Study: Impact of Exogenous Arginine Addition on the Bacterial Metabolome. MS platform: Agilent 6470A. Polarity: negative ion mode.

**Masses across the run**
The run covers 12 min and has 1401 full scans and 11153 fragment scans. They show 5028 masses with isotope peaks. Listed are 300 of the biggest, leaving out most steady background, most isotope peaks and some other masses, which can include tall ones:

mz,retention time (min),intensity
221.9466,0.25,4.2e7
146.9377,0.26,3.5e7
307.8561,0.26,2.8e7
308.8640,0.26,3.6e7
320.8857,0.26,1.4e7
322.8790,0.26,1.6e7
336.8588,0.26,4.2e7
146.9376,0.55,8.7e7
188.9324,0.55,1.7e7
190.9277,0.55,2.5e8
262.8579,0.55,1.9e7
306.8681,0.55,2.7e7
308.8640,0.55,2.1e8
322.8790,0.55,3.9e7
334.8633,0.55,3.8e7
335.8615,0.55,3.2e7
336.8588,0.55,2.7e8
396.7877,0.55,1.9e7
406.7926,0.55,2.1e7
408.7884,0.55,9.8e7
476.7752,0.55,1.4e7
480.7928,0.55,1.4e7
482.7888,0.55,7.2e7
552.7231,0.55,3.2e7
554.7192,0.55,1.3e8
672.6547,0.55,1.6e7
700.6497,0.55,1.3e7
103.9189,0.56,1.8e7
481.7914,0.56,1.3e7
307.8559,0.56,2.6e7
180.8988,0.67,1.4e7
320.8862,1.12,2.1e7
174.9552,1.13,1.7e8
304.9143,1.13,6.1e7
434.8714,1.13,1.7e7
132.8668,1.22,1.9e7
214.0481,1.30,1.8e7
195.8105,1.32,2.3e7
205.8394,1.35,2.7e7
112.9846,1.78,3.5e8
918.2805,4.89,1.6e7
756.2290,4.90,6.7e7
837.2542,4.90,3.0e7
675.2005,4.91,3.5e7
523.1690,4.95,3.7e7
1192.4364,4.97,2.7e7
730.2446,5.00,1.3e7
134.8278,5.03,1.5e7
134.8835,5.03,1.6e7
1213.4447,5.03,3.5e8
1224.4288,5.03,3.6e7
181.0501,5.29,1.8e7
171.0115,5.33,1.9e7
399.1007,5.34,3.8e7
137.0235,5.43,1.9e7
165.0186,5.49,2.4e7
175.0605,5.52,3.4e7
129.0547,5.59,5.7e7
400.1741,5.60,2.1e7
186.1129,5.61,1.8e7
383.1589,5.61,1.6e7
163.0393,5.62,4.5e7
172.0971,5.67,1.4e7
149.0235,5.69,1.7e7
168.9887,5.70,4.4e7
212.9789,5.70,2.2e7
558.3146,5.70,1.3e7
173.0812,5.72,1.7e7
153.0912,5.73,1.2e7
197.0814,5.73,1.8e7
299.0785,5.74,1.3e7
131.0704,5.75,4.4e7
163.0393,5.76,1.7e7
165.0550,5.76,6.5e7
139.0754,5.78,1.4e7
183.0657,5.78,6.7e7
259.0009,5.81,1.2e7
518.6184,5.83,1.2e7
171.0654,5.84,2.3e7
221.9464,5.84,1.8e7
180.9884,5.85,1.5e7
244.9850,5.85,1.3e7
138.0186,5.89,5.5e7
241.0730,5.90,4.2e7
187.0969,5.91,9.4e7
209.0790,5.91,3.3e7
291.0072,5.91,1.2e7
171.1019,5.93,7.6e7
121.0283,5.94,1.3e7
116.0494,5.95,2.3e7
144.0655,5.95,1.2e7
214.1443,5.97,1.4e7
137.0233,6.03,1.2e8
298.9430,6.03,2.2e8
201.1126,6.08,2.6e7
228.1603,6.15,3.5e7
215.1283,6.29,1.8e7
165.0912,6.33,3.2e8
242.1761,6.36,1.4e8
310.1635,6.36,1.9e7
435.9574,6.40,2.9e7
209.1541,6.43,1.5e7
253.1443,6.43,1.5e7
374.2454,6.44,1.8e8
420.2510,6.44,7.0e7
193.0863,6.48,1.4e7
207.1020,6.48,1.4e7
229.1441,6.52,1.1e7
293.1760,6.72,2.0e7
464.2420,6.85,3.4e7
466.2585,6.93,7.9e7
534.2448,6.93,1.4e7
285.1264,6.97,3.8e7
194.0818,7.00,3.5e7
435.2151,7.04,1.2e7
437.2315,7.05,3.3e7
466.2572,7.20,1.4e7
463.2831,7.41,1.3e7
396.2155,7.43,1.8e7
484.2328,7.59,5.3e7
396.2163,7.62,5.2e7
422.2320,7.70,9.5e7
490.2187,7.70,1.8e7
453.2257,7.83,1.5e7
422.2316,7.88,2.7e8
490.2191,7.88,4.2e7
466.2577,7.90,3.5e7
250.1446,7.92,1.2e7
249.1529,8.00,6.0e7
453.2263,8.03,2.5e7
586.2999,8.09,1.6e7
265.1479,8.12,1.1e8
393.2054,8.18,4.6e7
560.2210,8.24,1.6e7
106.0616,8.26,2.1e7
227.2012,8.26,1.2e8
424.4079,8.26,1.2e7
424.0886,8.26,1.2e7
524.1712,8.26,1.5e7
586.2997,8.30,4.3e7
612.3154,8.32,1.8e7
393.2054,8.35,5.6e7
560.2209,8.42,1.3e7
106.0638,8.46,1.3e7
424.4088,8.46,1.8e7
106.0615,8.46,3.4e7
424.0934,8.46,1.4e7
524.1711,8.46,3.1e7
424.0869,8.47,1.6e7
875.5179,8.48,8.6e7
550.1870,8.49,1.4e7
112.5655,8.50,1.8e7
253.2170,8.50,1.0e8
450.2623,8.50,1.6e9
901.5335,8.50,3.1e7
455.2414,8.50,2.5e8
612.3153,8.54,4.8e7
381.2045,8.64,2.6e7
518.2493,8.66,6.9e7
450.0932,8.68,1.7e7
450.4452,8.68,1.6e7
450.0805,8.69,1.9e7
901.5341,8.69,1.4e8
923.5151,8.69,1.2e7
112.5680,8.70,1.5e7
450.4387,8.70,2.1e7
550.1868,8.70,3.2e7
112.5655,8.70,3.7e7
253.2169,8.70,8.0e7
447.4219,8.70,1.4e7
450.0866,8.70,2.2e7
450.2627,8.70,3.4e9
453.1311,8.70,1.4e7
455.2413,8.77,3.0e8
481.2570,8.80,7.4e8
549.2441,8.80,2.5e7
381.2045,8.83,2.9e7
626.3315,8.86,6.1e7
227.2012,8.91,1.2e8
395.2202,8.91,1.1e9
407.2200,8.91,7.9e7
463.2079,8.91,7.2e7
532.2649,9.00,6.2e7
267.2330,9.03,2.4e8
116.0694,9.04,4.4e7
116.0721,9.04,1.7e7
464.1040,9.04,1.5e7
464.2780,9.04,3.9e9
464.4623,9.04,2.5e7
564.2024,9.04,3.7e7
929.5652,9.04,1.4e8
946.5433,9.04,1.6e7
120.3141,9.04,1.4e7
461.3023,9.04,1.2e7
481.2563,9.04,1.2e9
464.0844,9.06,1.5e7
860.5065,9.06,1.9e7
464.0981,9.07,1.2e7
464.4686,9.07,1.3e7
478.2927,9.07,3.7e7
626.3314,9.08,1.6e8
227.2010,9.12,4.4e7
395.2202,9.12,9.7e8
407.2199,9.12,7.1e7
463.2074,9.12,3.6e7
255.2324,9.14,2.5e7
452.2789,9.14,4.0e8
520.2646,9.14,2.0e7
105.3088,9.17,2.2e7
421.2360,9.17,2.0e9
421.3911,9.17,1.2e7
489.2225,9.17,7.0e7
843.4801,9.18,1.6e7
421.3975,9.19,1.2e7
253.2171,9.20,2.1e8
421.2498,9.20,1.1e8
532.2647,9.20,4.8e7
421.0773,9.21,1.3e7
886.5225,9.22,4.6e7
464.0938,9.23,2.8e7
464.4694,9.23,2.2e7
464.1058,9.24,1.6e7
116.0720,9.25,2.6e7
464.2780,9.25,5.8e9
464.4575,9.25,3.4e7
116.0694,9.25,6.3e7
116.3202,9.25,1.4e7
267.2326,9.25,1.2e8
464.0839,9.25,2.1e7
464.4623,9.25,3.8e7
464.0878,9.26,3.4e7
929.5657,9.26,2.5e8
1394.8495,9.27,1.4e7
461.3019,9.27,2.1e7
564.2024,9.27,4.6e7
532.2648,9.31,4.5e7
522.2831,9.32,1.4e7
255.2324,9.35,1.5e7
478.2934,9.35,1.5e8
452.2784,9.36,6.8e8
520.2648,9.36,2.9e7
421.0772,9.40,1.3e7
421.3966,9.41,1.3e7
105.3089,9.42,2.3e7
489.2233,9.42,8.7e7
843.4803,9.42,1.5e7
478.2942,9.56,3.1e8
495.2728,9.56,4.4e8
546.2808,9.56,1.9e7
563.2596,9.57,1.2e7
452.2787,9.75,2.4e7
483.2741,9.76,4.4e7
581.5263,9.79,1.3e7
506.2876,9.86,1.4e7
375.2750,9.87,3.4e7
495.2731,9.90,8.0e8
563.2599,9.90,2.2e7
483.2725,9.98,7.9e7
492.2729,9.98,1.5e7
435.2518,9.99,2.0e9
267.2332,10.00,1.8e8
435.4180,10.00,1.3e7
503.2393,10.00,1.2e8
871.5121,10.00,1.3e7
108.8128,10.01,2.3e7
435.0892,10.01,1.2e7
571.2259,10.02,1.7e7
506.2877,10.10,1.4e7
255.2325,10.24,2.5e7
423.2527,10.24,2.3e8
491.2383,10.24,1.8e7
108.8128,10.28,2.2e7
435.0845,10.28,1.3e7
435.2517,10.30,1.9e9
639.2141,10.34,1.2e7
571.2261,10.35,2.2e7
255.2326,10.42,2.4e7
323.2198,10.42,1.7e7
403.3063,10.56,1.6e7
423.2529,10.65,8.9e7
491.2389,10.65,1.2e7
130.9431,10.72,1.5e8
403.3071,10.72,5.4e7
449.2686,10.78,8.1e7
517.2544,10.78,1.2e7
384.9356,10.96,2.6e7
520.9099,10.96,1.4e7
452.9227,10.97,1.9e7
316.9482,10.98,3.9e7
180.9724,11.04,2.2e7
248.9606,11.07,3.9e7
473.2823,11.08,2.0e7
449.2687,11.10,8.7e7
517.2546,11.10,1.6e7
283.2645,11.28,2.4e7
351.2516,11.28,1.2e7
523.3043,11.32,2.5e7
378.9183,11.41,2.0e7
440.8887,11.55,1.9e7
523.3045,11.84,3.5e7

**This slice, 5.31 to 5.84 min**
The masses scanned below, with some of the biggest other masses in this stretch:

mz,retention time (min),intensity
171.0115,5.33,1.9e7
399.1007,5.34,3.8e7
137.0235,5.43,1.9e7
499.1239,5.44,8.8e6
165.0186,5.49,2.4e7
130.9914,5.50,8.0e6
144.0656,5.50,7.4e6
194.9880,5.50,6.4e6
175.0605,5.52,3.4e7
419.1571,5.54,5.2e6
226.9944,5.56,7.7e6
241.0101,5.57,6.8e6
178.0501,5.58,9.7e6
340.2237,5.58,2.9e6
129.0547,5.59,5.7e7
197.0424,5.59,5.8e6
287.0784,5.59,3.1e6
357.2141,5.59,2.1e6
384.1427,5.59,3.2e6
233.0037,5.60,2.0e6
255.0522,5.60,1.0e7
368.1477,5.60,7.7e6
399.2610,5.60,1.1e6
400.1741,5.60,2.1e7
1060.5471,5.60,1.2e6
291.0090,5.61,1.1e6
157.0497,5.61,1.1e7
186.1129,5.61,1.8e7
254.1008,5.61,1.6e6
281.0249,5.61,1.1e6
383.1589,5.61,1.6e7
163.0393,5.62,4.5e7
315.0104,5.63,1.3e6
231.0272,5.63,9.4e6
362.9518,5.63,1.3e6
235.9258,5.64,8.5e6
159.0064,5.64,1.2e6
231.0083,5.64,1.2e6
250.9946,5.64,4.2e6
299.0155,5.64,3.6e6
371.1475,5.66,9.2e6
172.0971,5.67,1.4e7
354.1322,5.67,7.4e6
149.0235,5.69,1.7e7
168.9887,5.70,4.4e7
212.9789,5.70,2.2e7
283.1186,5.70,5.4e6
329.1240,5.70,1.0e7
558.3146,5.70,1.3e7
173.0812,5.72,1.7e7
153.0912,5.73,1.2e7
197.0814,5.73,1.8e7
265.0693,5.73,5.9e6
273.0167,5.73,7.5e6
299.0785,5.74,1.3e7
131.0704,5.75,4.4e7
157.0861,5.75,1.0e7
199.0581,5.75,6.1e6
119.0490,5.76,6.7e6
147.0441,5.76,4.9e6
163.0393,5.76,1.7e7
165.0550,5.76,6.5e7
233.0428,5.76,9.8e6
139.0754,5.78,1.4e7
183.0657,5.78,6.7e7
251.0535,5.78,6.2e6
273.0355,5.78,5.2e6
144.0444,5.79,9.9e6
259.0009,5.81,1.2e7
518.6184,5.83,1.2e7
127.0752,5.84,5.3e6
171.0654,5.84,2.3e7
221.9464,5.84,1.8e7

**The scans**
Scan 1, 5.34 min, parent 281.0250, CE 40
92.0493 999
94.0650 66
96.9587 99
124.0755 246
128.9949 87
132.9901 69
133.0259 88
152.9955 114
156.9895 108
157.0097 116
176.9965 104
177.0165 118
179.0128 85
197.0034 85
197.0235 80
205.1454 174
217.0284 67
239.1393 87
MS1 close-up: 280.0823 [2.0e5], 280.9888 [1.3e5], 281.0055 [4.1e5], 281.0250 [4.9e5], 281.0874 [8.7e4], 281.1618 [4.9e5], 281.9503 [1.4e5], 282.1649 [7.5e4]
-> Tentative formulas, best first: C8H13N2O5S2- 0.08. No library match. The spectrum may be mixed.

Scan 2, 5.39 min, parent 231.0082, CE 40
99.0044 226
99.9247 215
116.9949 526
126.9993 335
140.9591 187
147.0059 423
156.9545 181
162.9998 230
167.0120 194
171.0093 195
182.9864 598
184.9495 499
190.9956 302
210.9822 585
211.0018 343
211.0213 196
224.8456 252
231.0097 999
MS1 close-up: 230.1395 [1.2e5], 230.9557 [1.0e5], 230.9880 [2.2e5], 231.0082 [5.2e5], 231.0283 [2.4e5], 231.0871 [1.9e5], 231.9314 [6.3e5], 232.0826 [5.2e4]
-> Losses from the precursor: HF to 211.0018. Formula: undetermined. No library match. The spectrum may be mixed.

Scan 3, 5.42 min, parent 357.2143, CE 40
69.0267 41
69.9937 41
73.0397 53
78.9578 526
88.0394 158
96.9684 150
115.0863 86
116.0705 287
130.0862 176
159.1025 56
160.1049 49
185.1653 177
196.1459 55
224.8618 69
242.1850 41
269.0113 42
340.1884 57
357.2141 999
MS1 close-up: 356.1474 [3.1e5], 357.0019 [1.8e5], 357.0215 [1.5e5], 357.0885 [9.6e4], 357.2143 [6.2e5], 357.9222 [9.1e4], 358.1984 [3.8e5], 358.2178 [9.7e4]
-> C16H29N4O5-; most likely C16H30N4O5 as [M-H]-. No structure assigned. (p = 0.93) Class: Polypeptides. A better scan would help confirm this. The spectrum may be mixed.
Fragment ions:
- m/z 69.9937 C2NO2-
- m/z 73.0397 C2H5N2O-
- m/z 88.0394 C3H6NO2-
- m/z 115.0863 C5H11N2O-
- m/z 116.0705 C5H10NO2-
- m/z 130.0862 C6H12NO2-
- m/z 159.1025 C8H15O3-
- m/z 185.1653 C10H21N2O-
- m/z 196.1459 C10H18N3O-
- m/z 242.1850 C12H24N3O2-
- m/z 340.1884 C16H26N3O5- loss of NH3
- m/z 357.2141 C16H29N4O5- precursor

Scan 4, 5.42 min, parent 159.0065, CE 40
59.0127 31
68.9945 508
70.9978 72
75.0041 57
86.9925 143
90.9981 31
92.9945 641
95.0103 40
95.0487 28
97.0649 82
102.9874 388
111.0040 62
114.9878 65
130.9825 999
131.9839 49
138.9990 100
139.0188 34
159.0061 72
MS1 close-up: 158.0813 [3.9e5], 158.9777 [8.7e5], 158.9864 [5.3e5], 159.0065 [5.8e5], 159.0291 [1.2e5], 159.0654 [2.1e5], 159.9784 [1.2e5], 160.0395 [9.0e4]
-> Composition C7H4NaO3-; not identified further. This ion alone may not settle the call. Some main peaks are unassigned, so the spectrum may be mixed. The spectrum may be mixed.

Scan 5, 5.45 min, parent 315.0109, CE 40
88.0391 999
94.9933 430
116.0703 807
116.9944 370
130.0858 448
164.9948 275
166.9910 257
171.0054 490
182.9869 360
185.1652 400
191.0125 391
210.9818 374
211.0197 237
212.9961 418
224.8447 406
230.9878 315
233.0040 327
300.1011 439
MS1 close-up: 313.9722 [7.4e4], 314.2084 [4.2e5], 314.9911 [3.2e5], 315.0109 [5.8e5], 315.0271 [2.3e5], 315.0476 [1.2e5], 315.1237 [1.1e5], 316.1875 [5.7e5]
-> Tentative composition C8H6F7O5-. This ion alone may not settle the call. The spectrum may be mixed.

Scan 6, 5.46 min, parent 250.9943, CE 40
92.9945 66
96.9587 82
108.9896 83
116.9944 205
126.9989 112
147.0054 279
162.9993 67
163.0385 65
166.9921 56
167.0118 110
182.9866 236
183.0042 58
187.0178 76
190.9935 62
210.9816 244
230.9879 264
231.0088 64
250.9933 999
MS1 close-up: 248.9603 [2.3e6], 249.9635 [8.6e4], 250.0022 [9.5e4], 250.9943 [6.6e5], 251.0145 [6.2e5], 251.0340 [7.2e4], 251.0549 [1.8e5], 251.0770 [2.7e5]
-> Tentative composition C7H2F7O2-. (p = 0.75) The spectrum may be mixed.
Fragment ions:
- m/z 92.9945 C3F3-
- m/z 108.9896 C3F3O-
- m/z 116.9944 C5F3-
- m/z 162.9993 C4HF6- loss of C3HFO2
- m/z 190.9935 C5HF6O- loss of C2HFO
- m/z 230.9879 C7HF6O2- loss of HF
- m/z 250.9933 C7H2F7O2- precursor

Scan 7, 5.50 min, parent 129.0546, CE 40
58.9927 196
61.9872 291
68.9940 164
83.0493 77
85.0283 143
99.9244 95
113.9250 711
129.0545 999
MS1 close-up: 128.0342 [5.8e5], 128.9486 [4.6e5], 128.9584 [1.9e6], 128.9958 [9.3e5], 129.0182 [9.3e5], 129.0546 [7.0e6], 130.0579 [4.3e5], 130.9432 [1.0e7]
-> Tentative composition C6H9O3-. This ion alone may not settle the call.

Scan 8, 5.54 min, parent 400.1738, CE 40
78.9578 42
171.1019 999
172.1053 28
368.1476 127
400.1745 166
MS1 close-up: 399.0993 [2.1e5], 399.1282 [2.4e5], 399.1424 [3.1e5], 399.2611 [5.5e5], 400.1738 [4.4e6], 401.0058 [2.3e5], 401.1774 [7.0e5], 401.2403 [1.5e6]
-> C15H31NO9P-; most likely C15H32NO9P as [M-H]-. No structure assigned. (p = 0.88). Class: Glycerophospholipids.
Fragment ions:
- m/z 78.9578 O3P-
- m/z 171.1019 C9H15O3-
- m/z 368.1476 C14H27NO8P- loss of CH4O
- m/z 400.1745 C15H31NO9P- precursor

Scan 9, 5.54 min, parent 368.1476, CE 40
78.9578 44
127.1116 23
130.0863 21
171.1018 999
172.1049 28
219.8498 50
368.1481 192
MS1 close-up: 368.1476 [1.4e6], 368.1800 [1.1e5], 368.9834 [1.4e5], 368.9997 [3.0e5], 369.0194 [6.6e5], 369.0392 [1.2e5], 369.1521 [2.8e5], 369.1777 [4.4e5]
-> Appears at about the same time as scan 8, whose fragments include this mass, so it may be a piece formed before the scan. Without that clue: C14H27NO8P-; most likely C14H28NO8P as [M-H]-. No structure assigned. (p = 0.96). Class: Glycerophospholipids.
Fragment ions:
- m/z 78.9578 O3P-
- m/z 171.1018 C9H15O3-
- m/z 368.1481 C14H27NO8P- precursor

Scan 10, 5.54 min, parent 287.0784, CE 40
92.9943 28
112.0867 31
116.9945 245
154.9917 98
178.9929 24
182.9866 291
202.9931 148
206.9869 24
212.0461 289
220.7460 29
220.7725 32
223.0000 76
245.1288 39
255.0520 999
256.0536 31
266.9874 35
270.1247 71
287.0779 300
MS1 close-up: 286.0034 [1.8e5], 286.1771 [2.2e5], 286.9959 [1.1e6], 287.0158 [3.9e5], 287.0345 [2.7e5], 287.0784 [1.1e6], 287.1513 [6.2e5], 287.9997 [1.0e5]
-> Tentative composition C13H11N4O4-. (p = 0.56) The spectrum may be mixed.
Fragment ions:
- m/z 116.9945 C2HN2O4-
- m/z 212.0461 C11H6N3O2- loss of C2H5NO2
- m/z 255.0520 C12H7N4O3- loss of CH4O
- m/z 287.0779 C13H11N4O4- precursor

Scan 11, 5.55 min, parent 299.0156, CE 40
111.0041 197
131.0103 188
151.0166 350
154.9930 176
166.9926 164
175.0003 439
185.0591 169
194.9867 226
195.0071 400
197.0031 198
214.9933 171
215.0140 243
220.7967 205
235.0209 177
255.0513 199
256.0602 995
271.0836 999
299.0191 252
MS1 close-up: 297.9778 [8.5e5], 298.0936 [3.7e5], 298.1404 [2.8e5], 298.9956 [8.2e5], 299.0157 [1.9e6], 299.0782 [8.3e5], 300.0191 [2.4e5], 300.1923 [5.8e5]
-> Composition C8H6F7O4-; not identified further. A better scan would help confirm this.

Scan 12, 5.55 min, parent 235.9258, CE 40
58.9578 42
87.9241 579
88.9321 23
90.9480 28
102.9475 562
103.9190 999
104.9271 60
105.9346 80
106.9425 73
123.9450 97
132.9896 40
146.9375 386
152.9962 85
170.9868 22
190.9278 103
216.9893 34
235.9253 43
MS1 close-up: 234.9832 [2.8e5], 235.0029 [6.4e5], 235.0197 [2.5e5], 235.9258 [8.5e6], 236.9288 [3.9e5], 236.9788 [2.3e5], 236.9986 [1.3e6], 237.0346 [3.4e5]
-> Likely inorganic or metal-containing ion. (p = 0.80)

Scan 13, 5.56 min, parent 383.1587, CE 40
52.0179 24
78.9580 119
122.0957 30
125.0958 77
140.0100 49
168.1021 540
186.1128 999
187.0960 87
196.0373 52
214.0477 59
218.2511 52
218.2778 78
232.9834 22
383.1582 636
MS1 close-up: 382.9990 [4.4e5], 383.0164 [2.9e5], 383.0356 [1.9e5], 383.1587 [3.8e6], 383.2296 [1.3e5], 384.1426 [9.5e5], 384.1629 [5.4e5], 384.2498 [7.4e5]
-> C14H28N2O8P-; most likely C14H29N2O8P as [M-H]-. No structure assigned. (p = 0.78).
Fragment ions:
- m/z 78.9580 O3P-
- m/z 125.0958 C8H13O-
- m/z 140.0100 C2H7NO4P-
- m/z 168.1021 C9H14NO2-
- m/z 186.1128 C9H16NO3-
- m/z 187.0960 C9H15O4-
- m/z 196.0373 C5H11NO5P-
- m/z 214.0477 C5H13NO6P-
- m/z 383.1582 C14H28N2O8P- precursor

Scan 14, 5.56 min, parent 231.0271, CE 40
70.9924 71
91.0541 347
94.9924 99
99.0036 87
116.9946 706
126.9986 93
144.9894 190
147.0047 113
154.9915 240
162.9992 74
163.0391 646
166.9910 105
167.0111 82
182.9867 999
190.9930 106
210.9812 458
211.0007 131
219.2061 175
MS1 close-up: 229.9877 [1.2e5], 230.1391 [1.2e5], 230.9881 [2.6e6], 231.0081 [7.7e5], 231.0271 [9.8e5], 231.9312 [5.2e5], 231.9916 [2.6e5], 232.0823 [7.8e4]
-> Tentative composition C10H8NaO5-. This ion alone may not settle the call. The spectrum may be mixed.

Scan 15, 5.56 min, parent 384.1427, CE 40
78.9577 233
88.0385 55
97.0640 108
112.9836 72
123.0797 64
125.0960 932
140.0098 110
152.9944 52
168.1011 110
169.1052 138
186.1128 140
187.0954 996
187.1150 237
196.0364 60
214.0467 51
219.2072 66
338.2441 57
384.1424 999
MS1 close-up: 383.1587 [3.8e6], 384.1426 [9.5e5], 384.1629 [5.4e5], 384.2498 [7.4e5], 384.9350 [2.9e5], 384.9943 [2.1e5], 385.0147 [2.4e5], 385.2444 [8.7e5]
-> A weak lead: LPE 9:1;O2, C14H28NO9P, [M-H]-. (p = 0.78) The spectrum may be mixed.
Fragment ions:
- m/z 78.9577 O3P-
- m/z 88.0385 C3H6NO2-
- m/z 97.0640 C6H9O-
- m/z 123.0797 C8H11O-
- m/z 125.0960 C8H13O-
- m/z 140.0098 C2H7NO4P-
- m/z 152.9944 C3H6O5P-
- m/z 168.1011 C9H14NO2-
- m/z 186.1128 C9H16NO3-
- m/z 187.0954 C9H15O4-
- m/z 196.0364 C5H11NO5P-
- m/z 214.0467 C5H13NO6P-
- m/z 384.1424 C14H27NO9P- precursor

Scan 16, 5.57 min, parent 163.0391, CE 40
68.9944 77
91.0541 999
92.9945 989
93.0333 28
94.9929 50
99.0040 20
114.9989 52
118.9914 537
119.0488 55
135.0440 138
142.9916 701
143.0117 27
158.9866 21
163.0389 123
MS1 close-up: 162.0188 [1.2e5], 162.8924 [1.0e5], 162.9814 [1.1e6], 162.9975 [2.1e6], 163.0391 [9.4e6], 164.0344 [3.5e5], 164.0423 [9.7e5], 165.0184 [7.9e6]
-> C9H7O3-; most likely C9H8O3 as [M-H]-. No structure assigned. Some main peaks are unassigned, so the spectrum may be mixed.

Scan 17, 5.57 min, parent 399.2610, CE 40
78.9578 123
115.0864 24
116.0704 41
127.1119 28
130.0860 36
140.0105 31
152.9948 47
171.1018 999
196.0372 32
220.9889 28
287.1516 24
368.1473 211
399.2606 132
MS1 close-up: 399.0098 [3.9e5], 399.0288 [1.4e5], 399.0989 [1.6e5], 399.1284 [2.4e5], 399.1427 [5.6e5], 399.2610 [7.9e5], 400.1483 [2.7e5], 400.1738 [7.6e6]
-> Tentative formulas, best first: C19H35N4O5- 0.10. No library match. The spectrum may be mixed.

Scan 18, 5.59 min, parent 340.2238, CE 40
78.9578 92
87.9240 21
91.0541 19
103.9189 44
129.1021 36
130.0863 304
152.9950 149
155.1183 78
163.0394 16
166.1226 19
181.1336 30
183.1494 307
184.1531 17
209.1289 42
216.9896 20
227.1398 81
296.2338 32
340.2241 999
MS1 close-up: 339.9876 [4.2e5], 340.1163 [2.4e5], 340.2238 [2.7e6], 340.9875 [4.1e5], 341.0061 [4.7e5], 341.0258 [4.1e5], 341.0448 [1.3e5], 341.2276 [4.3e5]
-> [M-H]- of C17H31N3O4; a weak lead is diprotin A, CCC(C)C(N)C(=O)N1CCCC1C(=O)NC(C(=O)O)C(C)CC or something close to it. (p = 0.65).
Fragment ions:
- m/z 91.0541 C7H7-
- m/z 129.1021 C6H13N2O-
- m/z 130.0863 C6H12NO2-
- m/z 155.1183 C8H15N2O-
- m/z 163.0394 C9H7O3-
- m/z 166.1226 C10H16NO-
- m/z 181.1336 C10H17N2O-
- m/z 183.1494 C10H19N2O-
- m/z 209.1289 C11H17N2O2-
- m/z 227.1398 C11H19N2O3-
- m/z 296.2338 C16H30N3O2- loss of CO2
- m/z 340.2241 C17H30N3O4- precursor

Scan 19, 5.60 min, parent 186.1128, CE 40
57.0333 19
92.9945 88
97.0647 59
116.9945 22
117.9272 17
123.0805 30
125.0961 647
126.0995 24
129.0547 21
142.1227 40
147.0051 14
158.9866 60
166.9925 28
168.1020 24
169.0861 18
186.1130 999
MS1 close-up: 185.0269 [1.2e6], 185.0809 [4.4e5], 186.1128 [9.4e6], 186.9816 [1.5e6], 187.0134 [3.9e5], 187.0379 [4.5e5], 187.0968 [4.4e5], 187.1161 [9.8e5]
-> Appears at about the same time as scan 13, which has this ion among its fragments, so it may be a piece broken off in the ion source. Going by this scan only: C9H16NO3-; most likely C9H17NO3 as [M-H]-. No structure assigned. (p = 0.88).
Fragment ions:
- m/z 97.0647 C6H9O- loss of C3H7NO2
- m/z 123.0805 C8H11O- loss of CH5NO2
- m/z 125.0961 C8H13O- loss of CH3NO2
- m/z 142.1227 C8H16NO- loss of CO2
- m/z 186.1130 C9H16NO3- precursor

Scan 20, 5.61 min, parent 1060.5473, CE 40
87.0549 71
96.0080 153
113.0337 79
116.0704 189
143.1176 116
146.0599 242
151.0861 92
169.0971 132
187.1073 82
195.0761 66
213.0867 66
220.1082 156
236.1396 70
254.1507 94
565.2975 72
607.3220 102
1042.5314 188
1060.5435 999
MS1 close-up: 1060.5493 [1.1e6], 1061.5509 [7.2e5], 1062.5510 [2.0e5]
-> Losses from the precursor: H2O to 1042.5314. Formula: undetermined. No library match.

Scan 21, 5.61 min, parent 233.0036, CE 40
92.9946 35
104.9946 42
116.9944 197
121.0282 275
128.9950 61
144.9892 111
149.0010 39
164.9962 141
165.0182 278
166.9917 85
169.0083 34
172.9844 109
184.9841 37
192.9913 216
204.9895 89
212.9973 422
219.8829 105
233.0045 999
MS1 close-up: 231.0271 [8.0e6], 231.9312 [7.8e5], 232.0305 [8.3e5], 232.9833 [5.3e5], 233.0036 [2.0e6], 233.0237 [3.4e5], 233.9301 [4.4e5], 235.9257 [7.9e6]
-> Tentative composition C7H3F6O2-. This ion alone may not settle the call.

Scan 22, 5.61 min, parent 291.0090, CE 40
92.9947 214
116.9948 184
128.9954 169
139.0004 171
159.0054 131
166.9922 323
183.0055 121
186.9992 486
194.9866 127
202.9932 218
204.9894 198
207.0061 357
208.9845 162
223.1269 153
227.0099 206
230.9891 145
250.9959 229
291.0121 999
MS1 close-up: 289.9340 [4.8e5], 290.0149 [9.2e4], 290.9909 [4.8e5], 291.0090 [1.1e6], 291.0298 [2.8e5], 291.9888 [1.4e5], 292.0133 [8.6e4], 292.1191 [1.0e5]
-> Losses from the precursor: C2H4O2 to 230.9891. Formula: undetermined. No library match.

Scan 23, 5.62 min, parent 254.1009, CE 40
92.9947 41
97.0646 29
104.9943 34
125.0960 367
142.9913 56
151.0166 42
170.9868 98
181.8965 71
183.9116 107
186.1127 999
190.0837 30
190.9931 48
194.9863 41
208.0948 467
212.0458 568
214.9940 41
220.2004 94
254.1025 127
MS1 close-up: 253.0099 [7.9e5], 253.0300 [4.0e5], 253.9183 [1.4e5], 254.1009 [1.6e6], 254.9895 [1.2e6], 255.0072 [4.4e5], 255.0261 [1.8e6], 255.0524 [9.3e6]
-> Tentative composition C10H17NNaO5-. This ion alone may not settle the call. (p = 0.84).
Fragment ions:
- m/z 92.9947 C3H2NaO2-
- m/z 125.0960 C8H13O-
- m/z 186.1127 C9H16NO3- loss of CHNaO2
- m/z 208.0948 C9H15NNaO3- loss of CH2O2
- m/z 254.1025 C10H17NNaO5- precursor

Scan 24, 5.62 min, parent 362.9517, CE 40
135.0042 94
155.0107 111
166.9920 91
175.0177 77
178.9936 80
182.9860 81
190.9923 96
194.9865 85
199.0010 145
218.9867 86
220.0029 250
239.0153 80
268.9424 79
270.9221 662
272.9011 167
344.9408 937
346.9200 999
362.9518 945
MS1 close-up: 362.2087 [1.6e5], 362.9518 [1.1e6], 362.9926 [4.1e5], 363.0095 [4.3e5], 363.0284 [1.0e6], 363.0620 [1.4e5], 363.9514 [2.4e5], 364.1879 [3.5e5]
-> Losses from the precursor: H2O to 344.9408. Tentative formulas, best first: C11H8ClN2O6S2- 0.39. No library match. The spectrum may be mixed.

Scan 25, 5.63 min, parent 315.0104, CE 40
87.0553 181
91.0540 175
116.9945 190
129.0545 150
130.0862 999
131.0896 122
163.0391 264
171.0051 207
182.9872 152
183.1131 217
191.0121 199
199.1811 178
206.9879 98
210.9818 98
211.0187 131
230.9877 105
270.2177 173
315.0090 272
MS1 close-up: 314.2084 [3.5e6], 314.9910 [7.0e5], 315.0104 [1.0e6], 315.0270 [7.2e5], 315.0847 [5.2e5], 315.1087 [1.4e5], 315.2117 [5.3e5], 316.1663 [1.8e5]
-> Tentative composition C8H6F7O5-. This ion alone may not settle the call. The spectrum may be mixed.

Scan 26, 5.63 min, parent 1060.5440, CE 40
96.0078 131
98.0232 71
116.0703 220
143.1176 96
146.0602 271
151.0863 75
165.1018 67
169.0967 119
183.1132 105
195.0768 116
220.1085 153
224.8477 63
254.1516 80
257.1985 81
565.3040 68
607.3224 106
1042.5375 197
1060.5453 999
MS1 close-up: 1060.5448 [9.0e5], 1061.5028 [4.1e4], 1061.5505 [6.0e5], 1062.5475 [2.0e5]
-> Losses from the precursor: H2O to 1042.5375. Formula: undetermined. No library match.

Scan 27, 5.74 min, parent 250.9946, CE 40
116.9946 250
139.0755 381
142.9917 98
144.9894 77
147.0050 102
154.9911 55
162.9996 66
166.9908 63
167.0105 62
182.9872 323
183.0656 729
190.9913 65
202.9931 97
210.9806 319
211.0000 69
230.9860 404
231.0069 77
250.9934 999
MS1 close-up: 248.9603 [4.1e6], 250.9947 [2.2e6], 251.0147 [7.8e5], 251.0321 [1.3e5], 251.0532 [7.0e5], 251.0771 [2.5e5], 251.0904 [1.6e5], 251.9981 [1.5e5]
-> Tentative composition C7H2F7O2-. A better scan would help confirm this.

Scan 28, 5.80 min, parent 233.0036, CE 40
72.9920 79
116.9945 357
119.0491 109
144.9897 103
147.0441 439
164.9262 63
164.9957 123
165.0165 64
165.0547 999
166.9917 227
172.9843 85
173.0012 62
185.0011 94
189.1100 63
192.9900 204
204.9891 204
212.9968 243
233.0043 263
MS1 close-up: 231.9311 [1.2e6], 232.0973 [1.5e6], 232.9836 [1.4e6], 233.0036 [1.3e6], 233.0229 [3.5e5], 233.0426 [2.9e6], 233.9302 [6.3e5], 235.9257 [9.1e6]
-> Tentative composition C7H3F6O2-. This ion alone may not settle the call. The spectrum may be mixed.

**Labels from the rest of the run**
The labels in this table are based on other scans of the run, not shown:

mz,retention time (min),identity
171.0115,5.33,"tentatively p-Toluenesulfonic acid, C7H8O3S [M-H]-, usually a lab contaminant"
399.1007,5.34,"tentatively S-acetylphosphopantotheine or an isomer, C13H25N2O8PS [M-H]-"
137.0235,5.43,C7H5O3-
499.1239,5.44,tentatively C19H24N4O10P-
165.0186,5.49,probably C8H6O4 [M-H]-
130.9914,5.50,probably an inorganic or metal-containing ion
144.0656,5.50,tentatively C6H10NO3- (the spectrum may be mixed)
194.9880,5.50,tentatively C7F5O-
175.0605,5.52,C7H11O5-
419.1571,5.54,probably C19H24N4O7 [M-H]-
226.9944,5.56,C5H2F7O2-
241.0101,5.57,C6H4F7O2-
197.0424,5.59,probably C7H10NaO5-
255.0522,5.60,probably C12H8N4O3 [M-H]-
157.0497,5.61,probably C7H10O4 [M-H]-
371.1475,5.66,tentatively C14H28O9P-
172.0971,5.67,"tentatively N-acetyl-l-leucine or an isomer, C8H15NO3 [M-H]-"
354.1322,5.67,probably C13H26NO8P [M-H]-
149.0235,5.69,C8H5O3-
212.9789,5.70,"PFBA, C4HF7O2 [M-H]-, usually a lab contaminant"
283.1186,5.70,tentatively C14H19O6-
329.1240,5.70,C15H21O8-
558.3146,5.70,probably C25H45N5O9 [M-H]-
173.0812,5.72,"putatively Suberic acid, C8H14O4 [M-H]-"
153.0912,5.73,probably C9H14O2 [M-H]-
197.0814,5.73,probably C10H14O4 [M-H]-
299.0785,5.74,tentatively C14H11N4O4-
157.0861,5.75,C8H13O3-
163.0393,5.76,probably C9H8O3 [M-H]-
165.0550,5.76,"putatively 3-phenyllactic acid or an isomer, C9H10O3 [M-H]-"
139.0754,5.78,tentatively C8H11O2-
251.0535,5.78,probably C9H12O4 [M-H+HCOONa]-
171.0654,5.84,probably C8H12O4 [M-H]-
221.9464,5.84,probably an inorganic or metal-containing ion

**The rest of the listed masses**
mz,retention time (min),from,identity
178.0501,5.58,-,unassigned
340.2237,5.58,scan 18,"tentatively diprotin A or an isomer, C17H31N3O4 [M-H]-"
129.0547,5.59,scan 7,tentatively C6H9O3-
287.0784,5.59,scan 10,tentatively C13H11N4O4- (the spectrum may be mixed)
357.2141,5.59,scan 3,probably C16H30N4O5 [M-H]- (the spectrum may be mixed)
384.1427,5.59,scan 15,"tentatively LPE 9:1;O2, C14H28NO9P [M-H]- (the spectrum may be mixed)"
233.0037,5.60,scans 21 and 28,tentatively C7H3F6O2-
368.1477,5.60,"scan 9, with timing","C14H27NO8P-, probably an in-source fragment of the molecule that gives 400.1741 (C15H32NO9P)"
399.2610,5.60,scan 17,unassigned
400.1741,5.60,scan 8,probably C15H32NO9P [M-H]-
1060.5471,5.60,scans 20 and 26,unassigned
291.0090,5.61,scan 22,unassigned
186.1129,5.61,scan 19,probably C9H17NO3 [M-H]-
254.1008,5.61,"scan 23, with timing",probably [M-H+HCOONa]- of the molecule that gives 186.1129 (C9H17NO3)
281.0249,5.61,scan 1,unassigned
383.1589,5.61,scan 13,probably C14H29N2O8P [M-H]-
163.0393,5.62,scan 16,probably C9H8O3 [M-H]- (the spectrum may be mixed)
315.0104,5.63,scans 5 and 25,tentatively C8H6F7O5- (the spectrum may be mixed)
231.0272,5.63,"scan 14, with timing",probably [M-H+HCOONa]- of the molecule that gives 163.0393 (C9H8O3)
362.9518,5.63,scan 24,unassigned
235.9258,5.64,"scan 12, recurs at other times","probably an inorganic or metal-containing ion (perhaps background, or a peak's tail)"
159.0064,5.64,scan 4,probably C7H4NaO3- (the spectrum may be mixed)
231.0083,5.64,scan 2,unassigned
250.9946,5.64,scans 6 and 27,tentatively C7H2F7O2- (the spectrum may be mixed)
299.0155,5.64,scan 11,probably C8H6F7O4-
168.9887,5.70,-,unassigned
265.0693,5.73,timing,probably [M-H+HCOONa]- of the molecule that gives 197.0814 (C10H14O4)
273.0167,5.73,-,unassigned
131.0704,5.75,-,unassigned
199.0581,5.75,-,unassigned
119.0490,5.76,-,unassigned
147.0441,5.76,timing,probably [M-H-H2O]- of the molecule that gives 165.0550 (putatively 3-phenyllactic acid or an isomer)
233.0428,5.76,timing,probably [M-H+HCOONa]- of the molecule that gives 165.0550 (putatively 3-phenyllactic acid or an isomer)
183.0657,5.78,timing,probably [M-H]- of the molecule that gives 251.0535 (C9H12O4)
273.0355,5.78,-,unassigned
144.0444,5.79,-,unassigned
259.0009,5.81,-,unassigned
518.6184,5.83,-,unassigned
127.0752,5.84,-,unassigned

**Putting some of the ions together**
- At 5.60 min, 2 masses probably come from one molecule, C15H32NO9P: 400.1741 [M-H]- and 368.1477 fragment.
- At 5.61 min, 2 masses probably come from one molecule, C9H17NO3: 186.1129 [M-H]- and 254.1008 [M-H+HCOONa]-.
- At 5.62 min, 2 masses probably come from one molecule, C9H8O3: 163.0393 [M-H]- and 231.0272 [M-H+HCOONa]-.
- At 5.73 min, 2 masses probably come from one molecule, C10H14O4: 197.0814 [M-H]- and 265.0693 [M-H+HCOONa]-.
- At 5.76 min, 3 masses probably come from one molecule, putatively 3-phenyllactic acid or an isomer (C9H10O3): 165.0550 [M-H]-, 233.0428 [M-H+HCOONa]- and 147.0441 [M-H-H2O]-.
- At 5.78 min, 2 masses probably come from one molecule, C9H12O4: 251.0535 [M-H+HCOONa]- and 183.0657 [M-H]-.